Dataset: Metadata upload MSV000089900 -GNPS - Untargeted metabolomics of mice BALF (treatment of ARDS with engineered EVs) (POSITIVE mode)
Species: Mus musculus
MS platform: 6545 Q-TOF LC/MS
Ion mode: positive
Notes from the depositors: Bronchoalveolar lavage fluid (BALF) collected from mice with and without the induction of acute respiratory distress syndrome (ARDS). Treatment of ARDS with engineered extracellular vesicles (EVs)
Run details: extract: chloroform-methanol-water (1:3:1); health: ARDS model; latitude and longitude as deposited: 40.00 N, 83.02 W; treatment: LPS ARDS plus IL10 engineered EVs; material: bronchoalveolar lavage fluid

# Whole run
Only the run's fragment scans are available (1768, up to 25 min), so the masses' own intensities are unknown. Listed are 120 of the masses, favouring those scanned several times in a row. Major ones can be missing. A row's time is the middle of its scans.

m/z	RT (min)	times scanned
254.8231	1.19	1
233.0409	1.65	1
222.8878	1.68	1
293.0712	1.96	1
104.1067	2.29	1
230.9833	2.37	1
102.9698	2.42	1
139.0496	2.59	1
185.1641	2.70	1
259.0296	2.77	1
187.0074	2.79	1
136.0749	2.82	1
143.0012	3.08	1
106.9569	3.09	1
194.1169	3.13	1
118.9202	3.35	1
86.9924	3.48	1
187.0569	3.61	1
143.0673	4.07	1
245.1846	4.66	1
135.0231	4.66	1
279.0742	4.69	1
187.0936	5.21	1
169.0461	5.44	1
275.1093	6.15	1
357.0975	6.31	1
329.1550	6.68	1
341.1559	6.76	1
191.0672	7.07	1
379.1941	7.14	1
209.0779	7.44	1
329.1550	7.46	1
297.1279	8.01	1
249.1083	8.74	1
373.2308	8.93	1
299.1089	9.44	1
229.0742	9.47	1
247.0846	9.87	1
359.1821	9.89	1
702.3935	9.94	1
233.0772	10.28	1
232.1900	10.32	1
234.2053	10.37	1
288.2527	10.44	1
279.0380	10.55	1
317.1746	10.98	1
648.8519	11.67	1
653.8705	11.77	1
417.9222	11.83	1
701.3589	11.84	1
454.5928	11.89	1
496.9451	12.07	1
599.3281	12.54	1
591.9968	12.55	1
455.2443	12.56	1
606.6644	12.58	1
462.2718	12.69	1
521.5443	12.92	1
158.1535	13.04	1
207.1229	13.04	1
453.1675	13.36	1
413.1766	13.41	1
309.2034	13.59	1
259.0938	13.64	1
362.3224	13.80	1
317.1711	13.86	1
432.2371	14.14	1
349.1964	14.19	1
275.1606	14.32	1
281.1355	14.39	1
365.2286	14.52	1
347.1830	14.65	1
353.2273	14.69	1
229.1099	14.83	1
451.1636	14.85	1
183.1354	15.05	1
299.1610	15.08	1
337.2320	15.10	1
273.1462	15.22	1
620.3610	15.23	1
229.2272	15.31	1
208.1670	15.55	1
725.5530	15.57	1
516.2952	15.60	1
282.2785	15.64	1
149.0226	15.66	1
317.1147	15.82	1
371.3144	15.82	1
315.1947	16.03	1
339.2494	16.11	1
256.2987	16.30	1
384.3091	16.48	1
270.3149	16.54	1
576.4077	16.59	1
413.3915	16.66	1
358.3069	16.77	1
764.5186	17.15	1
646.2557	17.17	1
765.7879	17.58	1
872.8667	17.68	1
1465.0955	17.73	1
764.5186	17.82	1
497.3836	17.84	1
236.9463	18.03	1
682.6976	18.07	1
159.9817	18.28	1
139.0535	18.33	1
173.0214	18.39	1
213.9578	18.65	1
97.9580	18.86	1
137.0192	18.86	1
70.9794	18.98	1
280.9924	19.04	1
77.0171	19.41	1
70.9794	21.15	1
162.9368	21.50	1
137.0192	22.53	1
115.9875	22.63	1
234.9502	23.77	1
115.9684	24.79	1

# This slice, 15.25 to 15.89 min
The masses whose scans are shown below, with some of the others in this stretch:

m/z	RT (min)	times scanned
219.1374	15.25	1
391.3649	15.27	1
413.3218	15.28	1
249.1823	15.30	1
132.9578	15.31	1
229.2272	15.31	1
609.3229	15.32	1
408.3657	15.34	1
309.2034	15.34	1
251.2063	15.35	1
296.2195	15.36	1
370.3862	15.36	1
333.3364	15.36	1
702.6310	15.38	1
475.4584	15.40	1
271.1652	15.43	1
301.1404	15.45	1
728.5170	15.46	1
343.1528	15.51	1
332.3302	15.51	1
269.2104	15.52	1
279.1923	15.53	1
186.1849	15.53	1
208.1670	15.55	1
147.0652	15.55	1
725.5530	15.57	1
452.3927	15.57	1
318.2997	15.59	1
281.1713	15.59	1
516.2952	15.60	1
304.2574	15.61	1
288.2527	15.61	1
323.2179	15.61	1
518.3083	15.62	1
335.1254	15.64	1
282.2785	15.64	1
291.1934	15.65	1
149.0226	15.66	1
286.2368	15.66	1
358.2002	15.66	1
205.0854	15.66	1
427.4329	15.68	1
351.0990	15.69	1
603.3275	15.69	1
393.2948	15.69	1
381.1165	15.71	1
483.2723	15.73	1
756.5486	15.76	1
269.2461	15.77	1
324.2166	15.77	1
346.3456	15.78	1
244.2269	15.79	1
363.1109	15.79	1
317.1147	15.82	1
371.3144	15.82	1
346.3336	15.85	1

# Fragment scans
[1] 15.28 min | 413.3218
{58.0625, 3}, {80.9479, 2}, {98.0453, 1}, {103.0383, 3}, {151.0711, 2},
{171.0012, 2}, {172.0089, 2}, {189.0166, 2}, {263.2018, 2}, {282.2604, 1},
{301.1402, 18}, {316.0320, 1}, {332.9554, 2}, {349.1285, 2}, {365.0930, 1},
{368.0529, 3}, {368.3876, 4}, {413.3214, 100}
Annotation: Ion formula probably C22H46NaO5+. Another ion of the same compound would help confirm this.

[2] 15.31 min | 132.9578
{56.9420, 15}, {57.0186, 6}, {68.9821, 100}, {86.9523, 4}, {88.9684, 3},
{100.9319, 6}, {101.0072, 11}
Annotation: Reads as inorganic or metal-containing ion. (p = 0.80)

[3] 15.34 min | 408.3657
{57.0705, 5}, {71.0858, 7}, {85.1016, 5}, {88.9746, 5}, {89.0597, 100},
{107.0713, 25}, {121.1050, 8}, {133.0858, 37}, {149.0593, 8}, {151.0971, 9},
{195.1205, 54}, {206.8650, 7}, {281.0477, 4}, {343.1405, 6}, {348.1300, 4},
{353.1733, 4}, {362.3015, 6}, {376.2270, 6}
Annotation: Tentatively 2-[2-[2-(2-tetradecoxyethoxy)ethoxy]ethoxy]ethanol, CCCCCCCCCCCCCCOCCOCCOCCOCCO or a related isomer (C22H46O5, [M+NH4]+). (p = 0.51).
Fragment ions:
  m/z 195.1205 C8H19O5+
  m/z 151.0971 C6H15O4+
  m/z 107.0713 C4H11O3+
  m/z 85.1016 C6H13+
  m/z 71.0858 C5H11+
  m/z 57.0705 C4H9+
Chance of each structure for C22H46O5 [M+NH4]+:
  2-[2-[2-(2-tetradecoxyethoxy)ethoxy]ethoxy]ethanol, CCCCCCCCCCCCCCOCCOCCOCCOCCO 0.36
  other 0.64

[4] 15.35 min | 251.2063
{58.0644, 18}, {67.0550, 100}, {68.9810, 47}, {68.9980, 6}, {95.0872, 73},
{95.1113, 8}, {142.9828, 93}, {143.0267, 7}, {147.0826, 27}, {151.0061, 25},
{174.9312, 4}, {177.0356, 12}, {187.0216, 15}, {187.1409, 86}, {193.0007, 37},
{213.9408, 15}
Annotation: No confident match or formula.

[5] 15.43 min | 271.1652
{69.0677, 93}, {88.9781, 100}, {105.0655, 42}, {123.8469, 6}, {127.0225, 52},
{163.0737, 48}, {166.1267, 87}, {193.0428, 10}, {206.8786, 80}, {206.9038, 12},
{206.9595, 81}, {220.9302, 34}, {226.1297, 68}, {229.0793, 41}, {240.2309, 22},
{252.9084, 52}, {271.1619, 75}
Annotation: Ion formula probably C16H24NaO2+. Another ion of the same compound would help confirm this. Some main peaks are unassigned, so the spectrum may be mixed.

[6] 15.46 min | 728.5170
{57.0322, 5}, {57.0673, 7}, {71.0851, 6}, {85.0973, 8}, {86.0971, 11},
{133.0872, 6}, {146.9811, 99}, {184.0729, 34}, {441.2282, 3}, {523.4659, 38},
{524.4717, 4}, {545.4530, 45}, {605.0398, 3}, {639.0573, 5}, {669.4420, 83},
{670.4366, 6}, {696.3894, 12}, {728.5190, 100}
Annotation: C38H76NNaO8P+; most likely C38H76NO8P as [M+Na]+. No structure assigned. (p = 0.71).
Fragment ions:
  m/z 728.5190 precursor
  m/z 670.4366 C34H66NNaO8P+ loss of C4H10
  m/z 669.4420 C35H67NaO8P+ loss of C3H9N
  m/z 146.9811 C2H5NaO4P+
  m/z 86.0971 C5H12N+
  m/z 71.0851 C5H11+
  m/z 57.0322 C3H5O+

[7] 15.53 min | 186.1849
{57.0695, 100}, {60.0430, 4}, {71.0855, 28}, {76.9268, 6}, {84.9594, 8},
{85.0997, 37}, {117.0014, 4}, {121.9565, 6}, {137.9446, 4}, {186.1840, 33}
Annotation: Composition C11H24NO+; not identified further. (p = 1.00).
Fragment ions:
  m/z 186.1840 precursor
  m/z 85.0997 C6H13+ loss of C5H11NO
  m/z 71.0855 C5H11+ loss of C6H13NO
  m/z 57.0695 C4H9+ loss of C7H15NO

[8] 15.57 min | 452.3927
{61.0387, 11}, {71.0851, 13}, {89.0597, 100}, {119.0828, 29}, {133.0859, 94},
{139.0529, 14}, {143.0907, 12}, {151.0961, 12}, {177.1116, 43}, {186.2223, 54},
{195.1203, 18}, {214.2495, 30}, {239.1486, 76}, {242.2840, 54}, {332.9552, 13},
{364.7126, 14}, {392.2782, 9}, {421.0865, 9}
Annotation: Ion formula probably C24H54NO6+. (p = 0.58).
Fragment ions:
  m/z 242.2840 C16H36N+
  m/z 239.1486 C10H23O6+
  m/z 214.2495 C14H32N+
  m/z 195.1203 C8H19O5+
  m/z 186.2223 C12H28N+
  m/z 151.0961 C6H15O4+
  m/z 71.0851 C5H11+

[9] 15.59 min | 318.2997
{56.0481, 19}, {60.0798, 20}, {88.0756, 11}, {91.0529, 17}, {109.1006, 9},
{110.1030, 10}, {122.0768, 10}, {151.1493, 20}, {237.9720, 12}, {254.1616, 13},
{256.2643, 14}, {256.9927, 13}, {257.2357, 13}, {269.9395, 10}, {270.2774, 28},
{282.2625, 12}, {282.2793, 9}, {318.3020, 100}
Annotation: Ion formula probably C18H40NO3+.

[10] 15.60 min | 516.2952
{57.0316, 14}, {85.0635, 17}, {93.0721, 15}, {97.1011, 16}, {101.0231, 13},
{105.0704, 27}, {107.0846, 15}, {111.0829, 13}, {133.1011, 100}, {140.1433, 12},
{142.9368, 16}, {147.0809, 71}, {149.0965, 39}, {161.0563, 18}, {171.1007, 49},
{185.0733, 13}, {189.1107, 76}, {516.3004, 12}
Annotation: No annotation.

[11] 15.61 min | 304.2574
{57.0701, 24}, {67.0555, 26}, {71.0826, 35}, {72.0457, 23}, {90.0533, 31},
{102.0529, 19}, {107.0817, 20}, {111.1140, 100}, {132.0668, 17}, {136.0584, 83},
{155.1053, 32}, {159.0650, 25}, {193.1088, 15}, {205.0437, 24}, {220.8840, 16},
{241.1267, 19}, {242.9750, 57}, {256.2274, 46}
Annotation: No confident match or formula.

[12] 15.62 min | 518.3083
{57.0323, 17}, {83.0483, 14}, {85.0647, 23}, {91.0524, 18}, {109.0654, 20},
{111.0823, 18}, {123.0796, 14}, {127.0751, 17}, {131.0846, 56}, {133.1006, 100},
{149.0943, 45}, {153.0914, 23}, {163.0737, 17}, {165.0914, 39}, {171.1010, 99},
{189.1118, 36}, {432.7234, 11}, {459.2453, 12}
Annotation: Ion formula probably C29H44NO7+. This scan alone may not settle the call. (p = 0.69).
Fragment ions:
  m/z 189.1118 C9H17O4+
  m/z 171.1010 C9H15O3+
  m/z 165.0914 C10H13O2+
  m/z 163.0737 C10H11O2+
  m/z 153.0914 C9H13O2+
  m/z 149.0943 C10H13O+
  m/z 133.1006 C10H13+
  m/z 131.0846 C10H11+
  m/z 127.0751 C7H11O2+
  m/z 123.0796 C8H11O+
  m/z 109.0654 C7H9O+
  m/z 91.0524 C7H7+
  m/z 85.0647 C5H9O+
  m/z 83.0483 C5H7O+
  m/z 57.0323 C3H5O+

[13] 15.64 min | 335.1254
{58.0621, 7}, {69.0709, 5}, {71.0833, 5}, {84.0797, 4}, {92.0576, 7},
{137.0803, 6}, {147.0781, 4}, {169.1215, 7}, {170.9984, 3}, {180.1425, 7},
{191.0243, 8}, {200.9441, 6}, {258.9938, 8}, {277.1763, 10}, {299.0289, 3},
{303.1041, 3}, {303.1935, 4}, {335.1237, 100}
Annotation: Unknown.

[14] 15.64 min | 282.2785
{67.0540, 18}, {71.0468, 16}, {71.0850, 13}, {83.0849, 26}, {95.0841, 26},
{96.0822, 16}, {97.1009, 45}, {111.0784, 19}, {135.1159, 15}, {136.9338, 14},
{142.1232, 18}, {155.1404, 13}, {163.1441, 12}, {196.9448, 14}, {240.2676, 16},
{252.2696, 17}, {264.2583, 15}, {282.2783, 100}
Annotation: Ion formula probably C18H36NO+. (p = 0.83).
Fragment ions:
  m/z 282.2783 precursor
  m/z 252.2696 C17H34N+ loss of CH2O
  m/z 240.2676 C16H34N+ loss of C2H2O
  m/z 155.1404 C10H19O+ loss of C8H17N
  m/z 142.1232 C8H16NO+ loss of C10H20
  m/z 135.1159 C10H15+
  m/z 111.0784 C7H11O+ loss of C11H25N
  m/z 97.1009 C7H13+ loss of C11H23NO
  m/z 95.0841 C7H11+ loss of C11H25NO
  m/z 83.0849 C6H11+ loss of C12H25NO
  m/z 71.0850 C5H11+
  m/z 67.0540 C5H7+

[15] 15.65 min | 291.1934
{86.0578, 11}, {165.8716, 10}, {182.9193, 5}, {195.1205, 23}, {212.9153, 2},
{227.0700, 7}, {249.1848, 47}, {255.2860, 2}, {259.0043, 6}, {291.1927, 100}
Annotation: Ion formula probably C18H27O3+. This scan alone may not settle the call.

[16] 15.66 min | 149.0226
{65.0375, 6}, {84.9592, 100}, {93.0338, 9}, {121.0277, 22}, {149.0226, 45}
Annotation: Ion formula probably C8H5O3+. Some main peaks are unassigned, so the spectrum may be mixed.

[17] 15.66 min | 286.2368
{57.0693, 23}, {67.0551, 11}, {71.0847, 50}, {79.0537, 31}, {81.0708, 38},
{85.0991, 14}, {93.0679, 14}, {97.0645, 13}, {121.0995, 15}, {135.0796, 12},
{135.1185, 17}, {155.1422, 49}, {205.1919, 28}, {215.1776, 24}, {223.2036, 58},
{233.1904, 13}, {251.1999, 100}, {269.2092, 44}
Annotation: C16H32NO3+; most likely C16H28O3 as [M+NH4]+. No structure assigned. (p = 0.93).
Fragment ions:
  m/z 269.2092 C16H29O3+ loss of NH3
  m/z 251.1999 C16H27O2+ loss of H2O + NH3
  m/z 233.1904 C16H25O+ loss of 2 H2O + NH3
  m/z 223.2036 C15H27O+ loss of CH5NO2
  m/z 215.1776 C16H23+
  m/z 205.1919 C15H25+
  m/z 155.1422 C10H19O+ loss of C6H13NO2
  m/z 135.0796 C9H11O+
  m/z 121.0995 C9H13+
  m/z 97.0645 C6H9O+ loss of C10H23NO2
  m/z 93.0679 C7H9+
  m/z 85.0991 C6H13+
  m/z 81.0708 C6H9+
  m/z 79.0537 C6H7+
  m/z 71.0847 C5H11+
  m/z 67.0551 C5H7+
  m/z 57.0693 C4H9+

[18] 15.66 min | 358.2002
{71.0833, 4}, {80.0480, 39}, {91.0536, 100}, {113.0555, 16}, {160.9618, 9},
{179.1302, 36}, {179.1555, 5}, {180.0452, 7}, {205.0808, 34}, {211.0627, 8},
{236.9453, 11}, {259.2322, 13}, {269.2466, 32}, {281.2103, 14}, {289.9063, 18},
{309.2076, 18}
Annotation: Ion formula probably C21H28NO4+. This scan alone may not settle the call. (p = 0.83).
Fragment ions:
  m/z 91.0536 C7H7+
  m/z 80.0480 C5H6N+

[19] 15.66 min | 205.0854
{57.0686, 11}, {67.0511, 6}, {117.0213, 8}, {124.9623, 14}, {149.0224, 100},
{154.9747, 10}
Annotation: Ion formula probably C12H13O3+. (p = 0.83).
Fragment ions:
  m/z 149.0224 C8H5O3+ loss of C4H8
  m/z 57.0686 C4H9+ loss of C8H4O3

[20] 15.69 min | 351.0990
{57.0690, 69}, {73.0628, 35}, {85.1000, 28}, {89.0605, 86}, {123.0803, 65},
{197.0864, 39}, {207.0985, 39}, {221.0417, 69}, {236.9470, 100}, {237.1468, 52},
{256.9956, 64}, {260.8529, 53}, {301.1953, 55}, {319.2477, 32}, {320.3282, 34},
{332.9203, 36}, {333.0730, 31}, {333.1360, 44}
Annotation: No confident match or formula.

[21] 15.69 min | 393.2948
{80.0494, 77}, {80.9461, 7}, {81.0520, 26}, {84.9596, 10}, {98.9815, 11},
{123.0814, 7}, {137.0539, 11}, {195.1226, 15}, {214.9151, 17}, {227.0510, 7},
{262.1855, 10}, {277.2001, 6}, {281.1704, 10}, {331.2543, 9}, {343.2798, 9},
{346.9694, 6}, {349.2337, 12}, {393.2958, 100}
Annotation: Ion formula probably C22H42NaO4+. Another ion of the same compound would help confirm this. Some main peaks are unassigned, so the spectrum may be mixed.

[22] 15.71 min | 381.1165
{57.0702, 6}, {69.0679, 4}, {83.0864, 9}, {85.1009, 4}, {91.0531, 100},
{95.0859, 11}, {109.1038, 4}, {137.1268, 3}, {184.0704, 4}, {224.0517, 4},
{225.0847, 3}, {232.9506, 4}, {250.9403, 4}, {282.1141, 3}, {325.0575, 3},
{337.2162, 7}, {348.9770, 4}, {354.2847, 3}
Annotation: Formula candidates: C18H21O9+ 0.34.

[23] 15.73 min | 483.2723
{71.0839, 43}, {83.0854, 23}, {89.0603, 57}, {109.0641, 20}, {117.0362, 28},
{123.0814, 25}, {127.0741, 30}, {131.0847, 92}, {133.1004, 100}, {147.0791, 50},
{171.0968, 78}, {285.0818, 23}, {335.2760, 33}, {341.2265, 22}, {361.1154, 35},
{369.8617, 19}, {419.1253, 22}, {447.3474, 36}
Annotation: No annotation.

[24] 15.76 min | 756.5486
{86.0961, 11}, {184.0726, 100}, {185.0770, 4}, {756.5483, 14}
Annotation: C42H79NO8P+; most likely C42H78NO8P as [M+H]+. No structure assigned. (p = 0.93).
Fragment ions:
  m/z 756.5483 precursor
  m/z 86.0961 C5H12N+

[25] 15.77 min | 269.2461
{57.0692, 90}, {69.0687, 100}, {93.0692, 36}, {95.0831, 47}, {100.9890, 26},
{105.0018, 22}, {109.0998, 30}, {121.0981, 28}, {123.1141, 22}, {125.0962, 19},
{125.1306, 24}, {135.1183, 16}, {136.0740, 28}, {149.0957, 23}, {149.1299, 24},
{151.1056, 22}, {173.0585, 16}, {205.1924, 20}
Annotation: Ion formula probably C17H33O2+. (p = 0.86).
Fragment ions:
  m/z 205.1924 C15H25+
  m/z 125.1306 C9H17+ loss of C8H16O2
  m/z 125.0962 C8H13O+ loss of C9H20O
  m/z 109.0998 C8H13+ loss of C9H20O2
  m/z 93.0692 C7H9+
  m/z 69.0687 C5H9+
  m/z 57.0692 C4H9+

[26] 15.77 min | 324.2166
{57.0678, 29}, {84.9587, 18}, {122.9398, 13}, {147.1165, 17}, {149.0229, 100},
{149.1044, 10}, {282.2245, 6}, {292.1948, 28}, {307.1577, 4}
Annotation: Ion formula probably C18H30NO4+. (p = 0.51).
Fragment ions:
  m/z 149.0229 C8H5O3+
  m/z 147.1165 C11H15+ loss of C7H15NO4
  m/z 57.0678 C4H9+

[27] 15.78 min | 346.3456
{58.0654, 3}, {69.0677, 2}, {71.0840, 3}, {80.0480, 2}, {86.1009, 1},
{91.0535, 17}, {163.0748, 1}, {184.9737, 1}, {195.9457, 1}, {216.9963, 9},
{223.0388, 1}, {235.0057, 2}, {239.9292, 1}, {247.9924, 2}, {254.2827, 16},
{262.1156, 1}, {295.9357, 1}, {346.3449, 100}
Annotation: Tentatively benzyl-dimethyl-pentadecylazanium, CCCCCCCCCCCCCCC[N+](C)(C)Cc1ccccc1 or a related isomer (C24H44N, [M]+). (p = 0.66). Likely class: Benzene and substituted derivatives.
Fragment ions:
  m/z 346.3449 precursor
  m/z 254.2827 C17H36N+ loss of C7H8
  m/z 91.0535 C7H7+
  m/z 80.0480 C5H6N+
  m/z 71.0840 C5H11+
  m/z 69.0677 C5H9+
  m/z 58.0654 C3H8N+

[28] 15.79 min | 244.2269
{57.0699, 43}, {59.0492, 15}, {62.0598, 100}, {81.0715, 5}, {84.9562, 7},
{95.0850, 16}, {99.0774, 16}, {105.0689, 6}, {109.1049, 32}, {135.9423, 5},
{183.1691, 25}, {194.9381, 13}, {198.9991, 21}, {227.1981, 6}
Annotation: NAE 12:0, C14H29NO2, [M+H]+; N-acylethanolamine by its class-specific fragments.
Fragment ions:
  m/z 227.1981 C14H27O2+ loss of NH3
  m/z 105.0689 C8H9+
  m/z 95.0850 C7H11+
  m/z 62.0598 C2H8NO+ loss of C12H22O
  m/z 59.0492 C3H7O+ loss of C11H23NO
  m/z 57.0699 C4H9+ loss of C10H21NO2

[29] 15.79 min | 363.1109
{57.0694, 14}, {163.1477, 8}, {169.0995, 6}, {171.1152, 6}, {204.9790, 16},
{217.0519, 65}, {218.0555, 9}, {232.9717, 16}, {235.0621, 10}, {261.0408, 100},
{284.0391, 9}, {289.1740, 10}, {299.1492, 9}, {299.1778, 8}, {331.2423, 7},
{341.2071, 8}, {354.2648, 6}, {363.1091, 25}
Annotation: Ion formula probably C18H20ClN2O4+. (p = 0.57).
Fragment ions:
  m/z 363.1091 precursor
  m/z 261.0408 C13H10ClN2O2+ loss of C5H10O2
  m/z 235.0621 C12H12ClN2O+ loss of C6H8O3
  m/z 217.0519 C12H10ClN2+ loss of C6H10O4
  m/z 171.1152 C13H15+ loss of C5H5ClN2O4
  m/z 169.0995 C13H13+ loss of C5H7ClN2O4
  m/z 57.0694 C4H9+

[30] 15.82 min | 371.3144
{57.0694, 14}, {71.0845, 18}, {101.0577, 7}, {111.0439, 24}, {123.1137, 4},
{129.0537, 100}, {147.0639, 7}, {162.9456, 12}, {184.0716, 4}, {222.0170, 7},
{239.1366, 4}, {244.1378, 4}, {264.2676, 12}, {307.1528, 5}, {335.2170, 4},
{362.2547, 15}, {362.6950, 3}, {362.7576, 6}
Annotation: Composition C22H43O4+; not identified further. (p = 0.94).
Fragment ions:
  m/z 147.0639 C6H11O4+
  m/z 129.0537 C6H9O3+
  m/z 111.0439 C6H7O2+
  m/z 101.0577 C5H9O2+
  m/z 71.0845 C5H11+
  m/z 57.0694 C4H9+

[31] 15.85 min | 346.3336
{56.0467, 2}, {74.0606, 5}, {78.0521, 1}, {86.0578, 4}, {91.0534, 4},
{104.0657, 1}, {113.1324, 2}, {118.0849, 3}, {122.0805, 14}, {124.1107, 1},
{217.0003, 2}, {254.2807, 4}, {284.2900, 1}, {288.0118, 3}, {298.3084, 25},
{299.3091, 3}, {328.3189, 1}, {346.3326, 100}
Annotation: Composition C20H44NO3+; not identified further. (p = 0.98).
Fragment ions:
  m/z 346.3326 precursor
  m/z 328.3189 C20H42NO2+ loss of H2O
  m/z 298.3084 C19H40NO+ loss of CH4O2
  m/z 284.2900 C18H38NO+ loss of C2H6O2
  m/z 254.2807 C17H36N+ loss of C3H8O3
  m/z 124.1107 C8H14N+
  m/z 122.0805 C4H12NO3+
  m/z 118.0849 C5H12NO2+
  m/z 113.1324 C8H17+
  m/z 91.0534 C7H7+
  m/z 86.0578 C4H8NO+
  m/z 74.0606 C3H8NO+
Chance of each structure for C20H44NO3 [M]+:
  CCCCCCCCCCCCCCCC[N+](O)(CCO)CCO (in silico) 0.16
  CCCCCCCCCCCCCCCC[N+](CO)(CO)CCO (in silico) 0.03
  other 0.81

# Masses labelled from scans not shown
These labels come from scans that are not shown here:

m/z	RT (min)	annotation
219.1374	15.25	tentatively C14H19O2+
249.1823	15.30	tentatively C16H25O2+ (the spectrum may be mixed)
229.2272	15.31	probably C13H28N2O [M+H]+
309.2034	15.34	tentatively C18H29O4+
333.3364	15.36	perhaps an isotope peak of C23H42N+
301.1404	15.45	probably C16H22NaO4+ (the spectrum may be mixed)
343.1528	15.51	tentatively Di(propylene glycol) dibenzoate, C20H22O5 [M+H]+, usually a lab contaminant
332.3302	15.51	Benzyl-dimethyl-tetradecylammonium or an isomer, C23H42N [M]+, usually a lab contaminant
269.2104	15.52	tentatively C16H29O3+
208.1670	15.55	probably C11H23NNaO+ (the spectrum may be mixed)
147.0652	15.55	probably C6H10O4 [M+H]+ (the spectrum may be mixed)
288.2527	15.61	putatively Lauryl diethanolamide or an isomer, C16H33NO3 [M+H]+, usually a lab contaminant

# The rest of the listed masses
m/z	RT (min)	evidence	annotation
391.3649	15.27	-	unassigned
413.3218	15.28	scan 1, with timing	probably [M+Na]+ of the molecule that gives 408.3657 (C22H46O5), usually a lab contaminant
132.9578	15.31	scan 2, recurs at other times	probably an inorganic or metal-containing ion (perhaps background, or a peak's tail)
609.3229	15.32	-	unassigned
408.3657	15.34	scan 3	tentatively 2-[2-[2-(2-tetradecoxyethoxy)ethoxy]ethoxy]ethanol or an isomer, C22H46O5 [M+NH4]+, usually a lab contaminant
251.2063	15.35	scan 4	unassigned
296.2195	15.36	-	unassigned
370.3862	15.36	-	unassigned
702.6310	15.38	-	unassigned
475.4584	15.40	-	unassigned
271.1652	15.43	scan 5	tentatively C16H24NaO2+ (the spectrum may be mixed)
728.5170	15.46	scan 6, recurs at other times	probably C38H76NO8P [M+Na]+ (perhaps background, or a peak's tail)
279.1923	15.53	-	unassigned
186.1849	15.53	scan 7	C11H24NO+
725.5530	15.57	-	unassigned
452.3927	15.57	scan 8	tentatively C24H54NO6+
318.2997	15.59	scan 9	tentatively C18H40NO3+
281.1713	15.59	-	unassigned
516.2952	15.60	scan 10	unassigned
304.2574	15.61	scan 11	unassigned
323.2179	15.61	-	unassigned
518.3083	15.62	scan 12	tentatively C29H44NO7+
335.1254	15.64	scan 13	unassigned
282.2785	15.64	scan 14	tentatively C18H36NO+
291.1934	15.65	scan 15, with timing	tentatively C18H27O3+, though it may just be [M+Na]+ of the molecule that gives 286.2368 (C16H28O3)
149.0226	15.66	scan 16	tentatively C8H5O3+ (the spectrum may be mixed)
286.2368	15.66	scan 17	probably C16H28O3 [M+NH4]+
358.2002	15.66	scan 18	tentatively C21H28NO4+
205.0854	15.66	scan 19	tentatively C12H13O3+
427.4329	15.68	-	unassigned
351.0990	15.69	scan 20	unassigned
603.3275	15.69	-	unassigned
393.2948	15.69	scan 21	tentatively C22H42NaO4+ (the spectrum may be mixed)
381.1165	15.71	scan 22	unassigned
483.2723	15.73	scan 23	unassigned
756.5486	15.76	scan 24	probably C42H78NO8P [M+H]+
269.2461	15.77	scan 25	tentatively C17H33O2+
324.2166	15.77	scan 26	tentatively C18H30NO4+
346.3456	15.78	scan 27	tentatively benzyl-dimethyl-pentadecylazanium or an isomer, C24H44N [M]+, usually a lab contaminant
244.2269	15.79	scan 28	NAE 12:0, C14H29NO2 [M+H]+
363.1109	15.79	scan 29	tentatively C18H20ClN2O4+
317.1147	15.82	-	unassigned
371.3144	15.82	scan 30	C22H43O4+
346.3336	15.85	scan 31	C20H44NO3+

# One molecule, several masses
- At 15.34 min, 2 masses probably come from one molecule, tentatively 2-[2-[2-(2-tetradecoxyethoxy)ethoxy]ethoxy]ethanol or an isomer (C22H46O5), usually a lab contaminant: 408.3657 [M+NH4]+ and 413.3218 [M+Na]+.